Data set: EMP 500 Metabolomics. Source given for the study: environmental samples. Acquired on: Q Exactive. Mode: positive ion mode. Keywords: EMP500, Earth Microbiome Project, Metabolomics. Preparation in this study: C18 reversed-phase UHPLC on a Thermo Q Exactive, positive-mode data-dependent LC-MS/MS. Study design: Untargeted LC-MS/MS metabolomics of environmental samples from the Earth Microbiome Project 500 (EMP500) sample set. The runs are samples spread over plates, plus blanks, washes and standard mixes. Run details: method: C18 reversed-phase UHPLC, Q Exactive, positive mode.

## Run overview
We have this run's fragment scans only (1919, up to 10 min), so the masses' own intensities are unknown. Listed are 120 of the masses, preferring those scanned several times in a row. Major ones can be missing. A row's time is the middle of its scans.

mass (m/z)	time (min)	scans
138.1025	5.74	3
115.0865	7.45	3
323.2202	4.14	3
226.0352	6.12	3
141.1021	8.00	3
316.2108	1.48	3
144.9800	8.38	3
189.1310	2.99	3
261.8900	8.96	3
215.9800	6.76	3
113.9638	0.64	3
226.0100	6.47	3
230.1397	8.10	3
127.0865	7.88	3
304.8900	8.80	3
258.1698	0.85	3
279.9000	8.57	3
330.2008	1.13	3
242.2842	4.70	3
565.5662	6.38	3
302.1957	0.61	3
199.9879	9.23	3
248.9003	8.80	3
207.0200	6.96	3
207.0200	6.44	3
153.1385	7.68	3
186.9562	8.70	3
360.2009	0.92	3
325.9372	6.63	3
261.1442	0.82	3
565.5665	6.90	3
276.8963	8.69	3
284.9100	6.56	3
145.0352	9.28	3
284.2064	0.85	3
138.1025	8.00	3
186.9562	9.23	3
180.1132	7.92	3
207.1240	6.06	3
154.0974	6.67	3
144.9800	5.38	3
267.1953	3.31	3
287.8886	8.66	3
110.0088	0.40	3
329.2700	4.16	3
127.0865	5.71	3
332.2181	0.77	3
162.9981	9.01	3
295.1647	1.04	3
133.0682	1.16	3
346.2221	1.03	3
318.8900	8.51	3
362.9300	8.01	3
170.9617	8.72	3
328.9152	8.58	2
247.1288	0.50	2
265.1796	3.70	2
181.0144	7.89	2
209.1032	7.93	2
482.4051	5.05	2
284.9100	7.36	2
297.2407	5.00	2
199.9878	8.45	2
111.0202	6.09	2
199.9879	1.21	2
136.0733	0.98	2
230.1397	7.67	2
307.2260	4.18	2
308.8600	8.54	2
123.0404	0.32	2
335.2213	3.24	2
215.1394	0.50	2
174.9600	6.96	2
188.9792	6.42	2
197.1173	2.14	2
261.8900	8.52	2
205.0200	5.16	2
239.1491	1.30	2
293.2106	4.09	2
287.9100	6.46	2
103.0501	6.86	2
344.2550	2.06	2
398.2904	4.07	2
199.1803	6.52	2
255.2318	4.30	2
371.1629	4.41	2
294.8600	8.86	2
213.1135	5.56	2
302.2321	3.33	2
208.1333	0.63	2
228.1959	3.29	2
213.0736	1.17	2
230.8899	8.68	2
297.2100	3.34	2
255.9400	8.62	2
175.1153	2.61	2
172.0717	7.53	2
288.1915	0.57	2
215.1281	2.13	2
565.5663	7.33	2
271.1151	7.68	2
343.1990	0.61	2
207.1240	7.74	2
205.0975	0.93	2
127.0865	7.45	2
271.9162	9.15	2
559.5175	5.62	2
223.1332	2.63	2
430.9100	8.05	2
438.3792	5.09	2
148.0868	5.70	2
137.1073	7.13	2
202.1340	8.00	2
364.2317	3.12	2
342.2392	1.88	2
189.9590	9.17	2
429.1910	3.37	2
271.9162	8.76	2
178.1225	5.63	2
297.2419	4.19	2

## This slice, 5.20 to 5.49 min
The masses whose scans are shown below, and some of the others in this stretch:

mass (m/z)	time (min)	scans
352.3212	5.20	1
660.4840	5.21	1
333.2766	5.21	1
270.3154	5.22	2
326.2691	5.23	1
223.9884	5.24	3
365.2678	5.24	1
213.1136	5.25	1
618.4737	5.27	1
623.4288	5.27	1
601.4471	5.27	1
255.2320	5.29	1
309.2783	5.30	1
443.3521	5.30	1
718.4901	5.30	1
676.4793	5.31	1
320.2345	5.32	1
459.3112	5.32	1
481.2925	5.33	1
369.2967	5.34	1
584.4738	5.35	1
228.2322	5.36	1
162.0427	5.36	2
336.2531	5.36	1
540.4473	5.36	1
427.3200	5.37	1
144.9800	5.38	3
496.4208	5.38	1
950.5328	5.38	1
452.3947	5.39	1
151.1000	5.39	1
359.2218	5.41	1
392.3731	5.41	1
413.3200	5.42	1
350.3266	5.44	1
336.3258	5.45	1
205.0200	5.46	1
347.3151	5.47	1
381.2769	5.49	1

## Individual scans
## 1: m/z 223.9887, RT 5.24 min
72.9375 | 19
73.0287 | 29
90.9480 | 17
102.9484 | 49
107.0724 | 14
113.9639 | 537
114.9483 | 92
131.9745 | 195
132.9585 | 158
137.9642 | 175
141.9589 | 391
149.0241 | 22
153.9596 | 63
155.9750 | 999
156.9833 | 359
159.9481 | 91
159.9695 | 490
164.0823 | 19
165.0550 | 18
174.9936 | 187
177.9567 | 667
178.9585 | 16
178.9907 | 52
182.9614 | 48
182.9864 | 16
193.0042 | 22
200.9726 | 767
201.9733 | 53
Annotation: Reads as inorganic or metal-containing ion. (p = 0.80)

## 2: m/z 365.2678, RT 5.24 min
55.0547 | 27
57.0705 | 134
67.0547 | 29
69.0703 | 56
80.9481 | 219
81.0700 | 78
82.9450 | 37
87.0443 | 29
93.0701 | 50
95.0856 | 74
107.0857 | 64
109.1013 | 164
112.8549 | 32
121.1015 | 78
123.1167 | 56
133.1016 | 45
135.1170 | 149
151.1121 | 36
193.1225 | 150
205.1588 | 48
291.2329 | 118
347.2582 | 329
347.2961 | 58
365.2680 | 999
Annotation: Best ion formula, uncertain: C22H37O4+. (p = 0.83).
Peak assignments: 365.2680 C22H37O4+ precursor; 347.2582 C22H35O3+ loss of H2O; 291.2329 C19H31O2+ loss of C3H6O2; 205.1588 C14H21O+; 193.1225 C12H17O2+; 151.1121 C10H15O+; 135.1170 C10H15+; 133.1016 C10H13+; 123.1167 C9H15+; 121.1015 C9H13+; 109.1013 C8H13+; 107.0857 C8H11+; 95.0856 C7H11+; 93.0701 C7H9+; 87.0443 C4H7O2+; 81.0700 C6H9+; 69.0703 C5H9+; 67.0547 C5H7+; 57.0705 C4H9+; 55.0547 C4H7+
Possible structures for C22H36O4 [M+H]+ (probability): 2-[(Z)-hexadec-10-enoyl]-3,4-dihydroxycyclohex-2-en-1-one, CCCCCC=CCCCCCCCCC(=O)C1=C(O)C(O)CCC1=O 0.11; none of these 0.89

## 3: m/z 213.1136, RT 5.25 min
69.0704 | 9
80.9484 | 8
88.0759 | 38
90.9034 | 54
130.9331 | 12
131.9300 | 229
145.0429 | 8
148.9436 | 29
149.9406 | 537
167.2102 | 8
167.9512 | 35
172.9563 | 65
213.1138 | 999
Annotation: Reads as inorganic or metal-containing ion. (p = 0.80)

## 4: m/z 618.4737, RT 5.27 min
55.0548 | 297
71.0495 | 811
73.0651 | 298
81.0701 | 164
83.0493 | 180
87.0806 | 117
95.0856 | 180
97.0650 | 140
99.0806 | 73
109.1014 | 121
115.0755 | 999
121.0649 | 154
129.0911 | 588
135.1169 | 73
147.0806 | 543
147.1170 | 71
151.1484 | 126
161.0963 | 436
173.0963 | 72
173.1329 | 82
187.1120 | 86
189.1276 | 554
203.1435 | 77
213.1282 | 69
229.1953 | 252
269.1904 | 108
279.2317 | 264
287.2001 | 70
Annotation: Best ion formula, uncertain: C37H64NO6+. (p = 0.63).
Peak assignments: 287.2001 C19H27O2+; 279.2317 C18H31O2+; 269.1904 C19H25O+; 229.1953 C17H25+; 213.1282 C15H17O+; 203.1435 C14H19O+; 189.1276 C13H17O+; 187.1120 C13H15O+; 173.1329 C13H17+; 173.0963 C12H13O+; 161.0963 C11H13O+; 151.1484 C11H19+; 147.1170 C11H15+; 147.0806 C10H11O+; 135.1169 C10H15+; 129.0911 C7H13O2+; 121.0649 C8H9O+; 115.0755 C6H11O2+; 109.1014 C8H13+; 99.0806 C6H11O+; 97.0650 C6H9O+; 95.0856 C7H11+; 87.0806 C5H11O+; 83.0493 C5H7O+; 81.0701 C6H9+; 73.0651 C4H9O+; 71.0495 C4H7O+; 55.0548 C4H7+

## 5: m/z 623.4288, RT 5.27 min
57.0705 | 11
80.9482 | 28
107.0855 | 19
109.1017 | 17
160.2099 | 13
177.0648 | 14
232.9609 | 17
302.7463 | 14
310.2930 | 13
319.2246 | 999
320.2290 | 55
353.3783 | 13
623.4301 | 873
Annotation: Best ion formula, uncertain: C39H59O6+. This scan alone may not settle the call.

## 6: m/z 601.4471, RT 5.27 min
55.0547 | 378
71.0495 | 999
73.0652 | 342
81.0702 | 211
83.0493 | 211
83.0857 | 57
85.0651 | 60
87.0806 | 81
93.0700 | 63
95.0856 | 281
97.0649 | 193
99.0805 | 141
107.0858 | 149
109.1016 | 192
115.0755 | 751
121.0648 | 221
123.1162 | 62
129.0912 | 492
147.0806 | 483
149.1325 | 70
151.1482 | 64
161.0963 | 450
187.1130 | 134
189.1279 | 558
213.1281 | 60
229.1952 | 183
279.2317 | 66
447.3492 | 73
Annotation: Candidate ion formulas, none certain: C37H61O6+ 0.51. The first would be C37H60O6 as [M+H]+. If C37H61O6+: peaks explained: 447.3492 C28H47O4+, 279.2317 C18H31O2+, 229.1952 C17H25+, 213.1281 C15H17O+, 189.1279 C13H17O+, 187.1130 C13H15O+, 161.0963 C11H13O+, 151.1482 C11H19+, 149.1325 C11H17+, 147.0806 C10H11O+, 129.0912 C7H13O2+, 123.1162 C9H15+, 121.0648 C8H9O+, 115.0755 C6H11O2+, 109.1016 C8H13+, 107.0858 C8H11+, 99.0805 C6H11O+, 97.0649 C6H9O+, 95.0856 C7H11+, 93.0700 C7H9+, 87.0806 C5H11O+, 85.0651 C5H9O+, 83.0857 C6H11+, 83.0493 C5H7O+, 81.0702 C6H9+, 73.0652 C4H9O+, 71.0495 C4H7O+, 55.0547 C4H7+. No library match.

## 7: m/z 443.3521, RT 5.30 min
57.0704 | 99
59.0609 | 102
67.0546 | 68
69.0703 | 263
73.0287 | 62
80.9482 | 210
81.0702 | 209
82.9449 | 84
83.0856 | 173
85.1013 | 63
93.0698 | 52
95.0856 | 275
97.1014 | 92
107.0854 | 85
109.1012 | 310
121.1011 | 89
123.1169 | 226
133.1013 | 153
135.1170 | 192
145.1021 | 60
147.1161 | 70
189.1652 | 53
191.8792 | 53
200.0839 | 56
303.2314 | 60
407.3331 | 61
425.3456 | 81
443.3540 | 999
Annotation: Ion C29H47O3+, likely [M+H]+ of C29H46O3; structure open. (p = 0.73).
Peak assignments: 443.3540 C29H47O3+ precursor; 407.3331 C29H43O+ loss of 2 H2O; 303.2314 C20H31O2+; 200.0839 C13H12O2+•; 189.1652 C14H21+; 147.1161 C11H15+; 145.1021 C11H13+; 135.1170 C10H15+; 133.1013 C10H13+; 123.1169 C9H15+; 121.1011 C9H13+; 109.1012 C8H13+; 107.0854 C8H11+; 97.1014 C7H13+; 95.0856 C7H11+; 93.0698 C7H9+; 85.1013 C6H13+; 83.0856 C6H11+; 81.0702 C6H9+; 73.0287 C3H5O2+; 69.0703 C5H9+; 67.0546 C5H7+; 57.0704 C4H9+

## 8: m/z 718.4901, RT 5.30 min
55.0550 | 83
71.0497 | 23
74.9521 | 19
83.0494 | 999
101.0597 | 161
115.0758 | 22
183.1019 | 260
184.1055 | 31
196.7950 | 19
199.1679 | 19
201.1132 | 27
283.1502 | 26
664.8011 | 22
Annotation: Fragments with one fitting formula: 55.0550 C4H7+. Candidate ion formulas, none certain: C41H68NO9+ 0.46. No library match.

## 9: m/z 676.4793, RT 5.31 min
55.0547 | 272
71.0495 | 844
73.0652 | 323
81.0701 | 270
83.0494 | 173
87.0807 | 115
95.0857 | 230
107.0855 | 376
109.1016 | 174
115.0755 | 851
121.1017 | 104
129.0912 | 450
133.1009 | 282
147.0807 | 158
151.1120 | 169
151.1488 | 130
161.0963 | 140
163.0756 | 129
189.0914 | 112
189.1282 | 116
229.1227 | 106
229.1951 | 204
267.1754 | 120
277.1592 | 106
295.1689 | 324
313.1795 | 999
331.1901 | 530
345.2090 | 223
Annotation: Fragments with one fitting formula: 151.1488 C11H19+, 133.1009 C10H13+, 121.1017 C9H13+, 109.1016 C8H13+, 107.0855 C8H11+, 95.0857 C7H11+, 81.0701 C6H9+, 55.0547 C4H7+. Candidate ion formulas, none certain: C39H66NO8+ 0.38. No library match.

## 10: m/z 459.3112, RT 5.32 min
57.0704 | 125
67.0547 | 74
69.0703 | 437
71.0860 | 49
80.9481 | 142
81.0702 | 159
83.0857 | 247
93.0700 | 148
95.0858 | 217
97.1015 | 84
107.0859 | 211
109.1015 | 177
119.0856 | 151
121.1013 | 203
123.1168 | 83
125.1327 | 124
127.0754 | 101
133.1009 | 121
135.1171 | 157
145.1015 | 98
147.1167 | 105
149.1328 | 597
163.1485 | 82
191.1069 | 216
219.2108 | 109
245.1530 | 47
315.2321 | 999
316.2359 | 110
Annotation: Tentatively Chaxine B, CC(C)C(C)C=CC(C)C1CCC2C(=CC(=O)OC3(C)CCC(O)CC3=O)C(=O)CCC21C or a related isomer (C28H42O5, [M+H]+). (p = 0.51). Likely class: Prenol lipids.
Peak assignments: 315.2321 C21H31O2+; 245.1530 C16H21O2+; 219.2108 C16H27+; 191.1069 C12H15O2+; 163.1485 C12H19+; 149.1328 C11H17+; 147.1167 C11H15+; 145.1015 C11H13+; 135.1171 C10H15+; 133.1009 C10H13+; 127.0754 C7H11O2+; 125.1327 C9H17+; 123.1168 C9H15+; 121.1013 C9H13+; 119.0856 C9H11+; 109.1015 C8H13+; 107.0859 C8H11+; 97.1015 C7H13+; 95.0858 C7H11+; 93.0700 C7H9+; 83.0857 C6H11+; 81.0702 C6H9+; 71.0860 C5H11+; 69.0703 C5H9+; 67.0547 C5H7+; 57.0704 C4H9+
Possible structures for C28H42O5 [M+H]+ (probability): Chaxine B, CC(C)C(C)C=CC(C)C1CCC2C(=CC(=O)OC3(C)CCC(O)CC3=O)C(=O)CCC21C 0.41; CC(C)C(C)C=CC(C)C1CCC2C(=CC(=O)OC3CCC(C)(O)C(=O)C3)C(=O)CCC21C 0.16; none of these 0.43

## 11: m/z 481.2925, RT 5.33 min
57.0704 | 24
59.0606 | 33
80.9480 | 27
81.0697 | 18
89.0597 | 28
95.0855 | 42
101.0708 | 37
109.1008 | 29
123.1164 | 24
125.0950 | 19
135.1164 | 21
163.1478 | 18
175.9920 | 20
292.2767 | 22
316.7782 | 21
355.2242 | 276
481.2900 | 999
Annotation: Elutes with scan 10, and the two masses fit one molecule, C28H42O5, as [M+H]+ there and [M+Na]+ here. So this ion is probably C28H42NaO5+.
Peak assignments: 481.2900 C28H42NaO5+ precursor; 355.2242 C21H32NaO3+; 163.1478 C12H19+; 135.1164 C10H15+; 123.1164 C9H15+; 109.1008 C8H13+; 95.0855 C7H11+; 81.0697 C6H9+; 57.0704 C4H9+

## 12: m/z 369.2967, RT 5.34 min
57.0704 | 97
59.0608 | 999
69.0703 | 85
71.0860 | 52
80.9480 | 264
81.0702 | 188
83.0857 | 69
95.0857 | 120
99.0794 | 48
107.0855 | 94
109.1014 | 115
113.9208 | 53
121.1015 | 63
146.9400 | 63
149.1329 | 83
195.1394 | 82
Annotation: Best ion formula, uncertain: C20H42NaO4+. This ion alone may not settle the call. Some main peaks are unassigned, so the spectrum may be mixed.

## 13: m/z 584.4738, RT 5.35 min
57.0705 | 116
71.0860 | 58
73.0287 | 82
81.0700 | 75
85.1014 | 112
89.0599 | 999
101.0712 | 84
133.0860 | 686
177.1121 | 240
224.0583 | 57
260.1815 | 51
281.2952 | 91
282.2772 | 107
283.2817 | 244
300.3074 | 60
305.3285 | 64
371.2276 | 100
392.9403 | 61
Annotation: Tentatively CCCCCCCCCCCCCCOCCOCCOCCOCCOCCOCCOCCOCCO or a related isomer (C30H62O9, [M+NH4]+). (p = 0.54). Likely class: Organooxygen compounds.
Peak assignments: 371.2276 C16H35O9+; 177.1121 C8H17O4+; 133.0860 C6H13O3+; 89.0599 C4H9O2+; 85.1014 C6H13+; 81.0700 C6H9+; 73.0287 C3H5O2+; 71.0860 C5H11+; 57.0705 C4H9+

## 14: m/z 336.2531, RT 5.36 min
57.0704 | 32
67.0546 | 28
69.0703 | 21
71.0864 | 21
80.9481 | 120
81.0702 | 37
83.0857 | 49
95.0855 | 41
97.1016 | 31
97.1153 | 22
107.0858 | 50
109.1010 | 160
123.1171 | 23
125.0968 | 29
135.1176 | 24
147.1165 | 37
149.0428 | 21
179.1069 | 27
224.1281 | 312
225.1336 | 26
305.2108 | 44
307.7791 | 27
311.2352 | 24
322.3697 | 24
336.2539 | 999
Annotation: Best ion formula, uncertain: C20H34NO3+. (p = 0.70).
Peak assignments: 336.2539 C20H34NO3+ precursor; 305.2108 C19H29O3+ loss of CH5N; 224.1281 C12H18NO3+; 179.1069 C11H15O2+; 147.1165 C11H15+; 135.1176 C10H15+; 125.0968 C8H13O+; 123.1171 C9H15+; 109.1010 C8H13+; 107.0858 C8H11+; 97.1016 C7H13+; 95.0855 C7H11+; 83.0857 C6H11+; 81.0702 C6H9+; 71.0864 C5H11+; 69.0703 C5H9+; 67.0546 C5H7+; 57.0704 C4H9+

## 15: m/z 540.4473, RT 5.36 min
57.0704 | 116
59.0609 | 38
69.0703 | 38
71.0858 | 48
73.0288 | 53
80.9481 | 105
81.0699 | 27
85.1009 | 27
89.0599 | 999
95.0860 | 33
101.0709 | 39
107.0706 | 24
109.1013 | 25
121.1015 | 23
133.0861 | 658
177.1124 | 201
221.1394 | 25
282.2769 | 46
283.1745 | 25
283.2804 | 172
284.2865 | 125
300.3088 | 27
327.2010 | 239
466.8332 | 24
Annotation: Tentatively CCCCCCCCCCCCCCOCCOCCOCCOCCOCCOCCOCCO or a related isomer (C28H58O8, [M+NH4]+). (p = 0.58). Likely class: Organooxygen compounds.
Peak assignments: 327.2010 C14H31O8+; 73.0288 C3H5O2+; 71.0858 C5H11+; 57.0704 C4H9+

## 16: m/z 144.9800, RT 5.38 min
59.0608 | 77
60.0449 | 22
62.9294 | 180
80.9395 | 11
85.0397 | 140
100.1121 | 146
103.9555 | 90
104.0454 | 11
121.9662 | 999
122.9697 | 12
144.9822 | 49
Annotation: Reads as inorganic or metal-containing ion. This scan alone may not settle the call. (p = 0.71)

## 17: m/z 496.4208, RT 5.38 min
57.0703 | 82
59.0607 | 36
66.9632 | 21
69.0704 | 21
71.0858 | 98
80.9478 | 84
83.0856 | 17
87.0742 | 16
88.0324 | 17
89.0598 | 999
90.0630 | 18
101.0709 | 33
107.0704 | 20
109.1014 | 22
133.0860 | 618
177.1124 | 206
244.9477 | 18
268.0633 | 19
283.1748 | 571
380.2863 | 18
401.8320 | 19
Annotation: Ion C26H58NO7+, likely [M+NH4]+ of C26H54O7; structure open. (p = 0.89).
Peak assignments: 283.1748 C12H27O7+; 71.0858 C5H11+; 57.0703 C4H9+

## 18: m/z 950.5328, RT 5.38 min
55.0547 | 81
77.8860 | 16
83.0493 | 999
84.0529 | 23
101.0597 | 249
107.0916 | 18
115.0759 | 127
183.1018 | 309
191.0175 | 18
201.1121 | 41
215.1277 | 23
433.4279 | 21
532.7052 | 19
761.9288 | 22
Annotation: Fragments with one fitting formula: 115.0759 C6H11O2+, 55.0547 C4H7+. No formula scored well. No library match.

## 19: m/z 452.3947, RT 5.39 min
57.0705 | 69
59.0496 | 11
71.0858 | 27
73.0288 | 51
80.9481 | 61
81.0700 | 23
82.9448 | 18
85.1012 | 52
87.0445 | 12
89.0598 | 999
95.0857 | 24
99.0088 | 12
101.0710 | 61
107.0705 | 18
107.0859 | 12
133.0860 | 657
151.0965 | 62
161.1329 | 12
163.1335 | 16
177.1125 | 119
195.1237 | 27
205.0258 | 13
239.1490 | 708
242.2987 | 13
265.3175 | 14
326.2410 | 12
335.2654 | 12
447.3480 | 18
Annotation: Tentatively CCCCCCCCCCCCCCOCCOCCOCCOCCOCCO or a related isomer (C24H50O6, [M+NH4]+). (p = 0.52). Likely class: Organooxygen compounds.
Peak assignments: 239.1490 C10H23O6+; 151.0965 C6H15O4+; 85.1012 C6H13+; 73.0288 C3H5O2+; 57.0705 C4H9+

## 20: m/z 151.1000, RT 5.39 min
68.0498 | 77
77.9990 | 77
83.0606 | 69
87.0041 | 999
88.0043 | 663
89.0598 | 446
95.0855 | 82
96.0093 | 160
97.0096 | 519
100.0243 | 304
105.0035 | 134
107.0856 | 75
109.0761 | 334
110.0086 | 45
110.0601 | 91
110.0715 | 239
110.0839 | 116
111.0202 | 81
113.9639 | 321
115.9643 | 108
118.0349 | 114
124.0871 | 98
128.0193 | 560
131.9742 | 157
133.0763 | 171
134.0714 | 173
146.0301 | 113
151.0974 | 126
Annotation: Fragments with one fitting formula: 107.0856 C8H11+, 95.0855 C7H11+, 83.0606 C4H7N2+, 68.0498 C4H6N+. No formula scored well. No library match.

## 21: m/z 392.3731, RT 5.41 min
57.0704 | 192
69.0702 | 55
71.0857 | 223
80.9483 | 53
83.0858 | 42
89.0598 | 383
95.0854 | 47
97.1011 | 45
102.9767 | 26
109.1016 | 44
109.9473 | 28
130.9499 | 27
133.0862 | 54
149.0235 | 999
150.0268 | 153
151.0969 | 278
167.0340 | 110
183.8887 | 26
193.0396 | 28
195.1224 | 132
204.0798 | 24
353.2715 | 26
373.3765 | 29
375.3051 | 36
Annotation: Ion C22H50NO4+, likely [M+NH4]+ of C22H46O4; structure open.

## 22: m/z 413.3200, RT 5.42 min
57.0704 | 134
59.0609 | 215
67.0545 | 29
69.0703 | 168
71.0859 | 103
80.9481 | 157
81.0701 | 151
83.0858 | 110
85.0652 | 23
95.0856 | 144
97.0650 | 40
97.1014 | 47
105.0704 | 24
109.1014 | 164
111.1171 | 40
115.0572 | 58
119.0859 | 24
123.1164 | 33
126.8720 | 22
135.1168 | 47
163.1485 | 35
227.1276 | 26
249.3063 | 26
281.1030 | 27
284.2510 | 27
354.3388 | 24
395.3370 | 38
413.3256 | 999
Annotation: Fragments with one fitting formula: 163.1485 C12H19+, 135.1168 C10H15+, 123.1164 C9H15+, 119.0859 C9H11+, 111.1171 C8H15+, 109.1014 C8H13+, 105.0704 C8H9+, 97.1014 C7H13+, 95.0856 C7H11+, 83.0858 C6H11+, 81.0701 C6H9+, 71.0859 C5H11+, 69.0703 C5H9+, 67.0545 C5H7+, 59.0609 C2H7N2+, 57.0704 C4H9+. No formula scored well. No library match.

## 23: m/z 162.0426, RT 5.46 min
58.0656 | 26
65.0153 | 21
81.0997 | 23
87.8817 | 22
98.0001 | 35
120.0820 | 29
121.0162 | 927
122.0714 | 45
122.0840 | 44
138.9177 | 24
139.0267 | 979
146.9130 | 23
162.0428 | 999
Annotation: Likely calcium adduct ion: CaC2H10N4O2+. (p = 0.67)

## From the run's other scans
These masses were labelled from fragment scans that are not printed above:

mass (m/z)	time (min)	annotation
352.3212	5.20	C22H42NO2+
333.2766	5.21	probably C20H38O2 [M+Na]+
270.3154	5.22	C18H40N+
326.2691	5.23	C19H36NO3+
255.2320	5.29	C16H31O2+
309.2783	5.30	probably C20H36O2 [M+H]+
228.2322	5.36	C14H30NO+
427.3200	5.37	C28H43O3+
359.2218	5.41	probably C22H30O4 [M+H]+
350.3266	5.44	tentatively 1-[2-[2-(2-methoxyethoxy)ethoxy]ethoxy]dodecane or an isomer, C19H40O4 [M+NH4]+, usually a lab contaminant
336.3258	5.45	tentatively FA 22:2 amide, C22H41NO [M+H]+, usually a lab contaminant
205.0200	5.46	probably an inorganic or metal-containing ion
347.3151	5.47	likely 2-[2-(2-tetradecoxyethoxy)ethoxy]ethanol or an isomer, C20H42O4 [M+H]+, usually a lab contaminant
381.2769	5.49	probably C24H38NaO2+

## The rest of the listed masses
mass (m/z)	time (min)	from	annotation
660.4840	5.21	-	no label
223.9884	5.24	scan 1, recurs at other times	probably an inorganic or metal-containing ion (perhaps background, or a peak's tail)
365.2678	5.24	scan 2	tentatively C22H37O4+
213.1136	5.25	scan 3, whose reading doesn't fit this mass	no label
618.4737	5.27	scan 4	tentatively C37H64NO6+
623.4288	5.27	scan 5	tentatively C39H59O6+
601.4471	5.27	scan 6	no label
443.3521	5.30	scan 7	probably C29H46O3 [M+H]+
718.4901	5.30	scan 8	no label
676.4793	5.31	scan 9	no label
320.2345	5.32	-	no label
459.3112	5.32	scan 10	tentatively Chaxine B or an isomer, C28H42O5 [M+H]+
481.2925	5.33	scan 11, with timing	probably [M+Na]+ of the molecule that gives 459.3112 (tentatively Chaxine B or an isomer)
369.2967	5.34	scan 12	tentatively C20H42NaO4+ (the spectrum may be mixed)
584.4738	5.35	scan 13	tentatively CCCCCCCCCCCCCCOCCOCCOCCOCCOCCOCCOCCOCCO or an isomer, C30H62O9 [M+NH4]+, usually a lab contaminant
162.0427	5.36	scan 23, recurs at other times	probably a calcium adduct ion (perhaps background, or a peak's tail)
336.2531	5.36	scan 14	tentatively C20H34NO3+
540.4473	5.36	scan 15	tentatively CCCCCCCCCCCCCCOCCOCCOCCOCCOCCOCCOCCO or an isomer, C28H58O8 [M+NH4]+, usually a lab contaminant
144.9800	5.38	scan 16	probably an inorganic or metal-containing ion
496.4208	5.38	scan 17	probably C26H54O7 [M+NH4]+, in a PEG-type series, so probably a contaminant
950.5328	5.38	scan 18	no label
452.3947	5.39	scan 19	tentatively CCCCCCCCCCCCCCOCCOCCOCCOCCOCCO or an isomer, C24H50O6 [M+NH4]+, usually a lab contaminant
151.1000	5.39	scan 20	no label
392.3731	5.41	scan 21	probably C22H46O4 [M+NH4]+
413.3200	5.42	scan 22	no label

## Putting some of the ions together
- At 5.32 min, 2 masses probably come from one molecule, tentatively Chaxine B or an isomer (C28H42O5): 459.3112 [M+H]+ and 481.2925 [M+Na]+.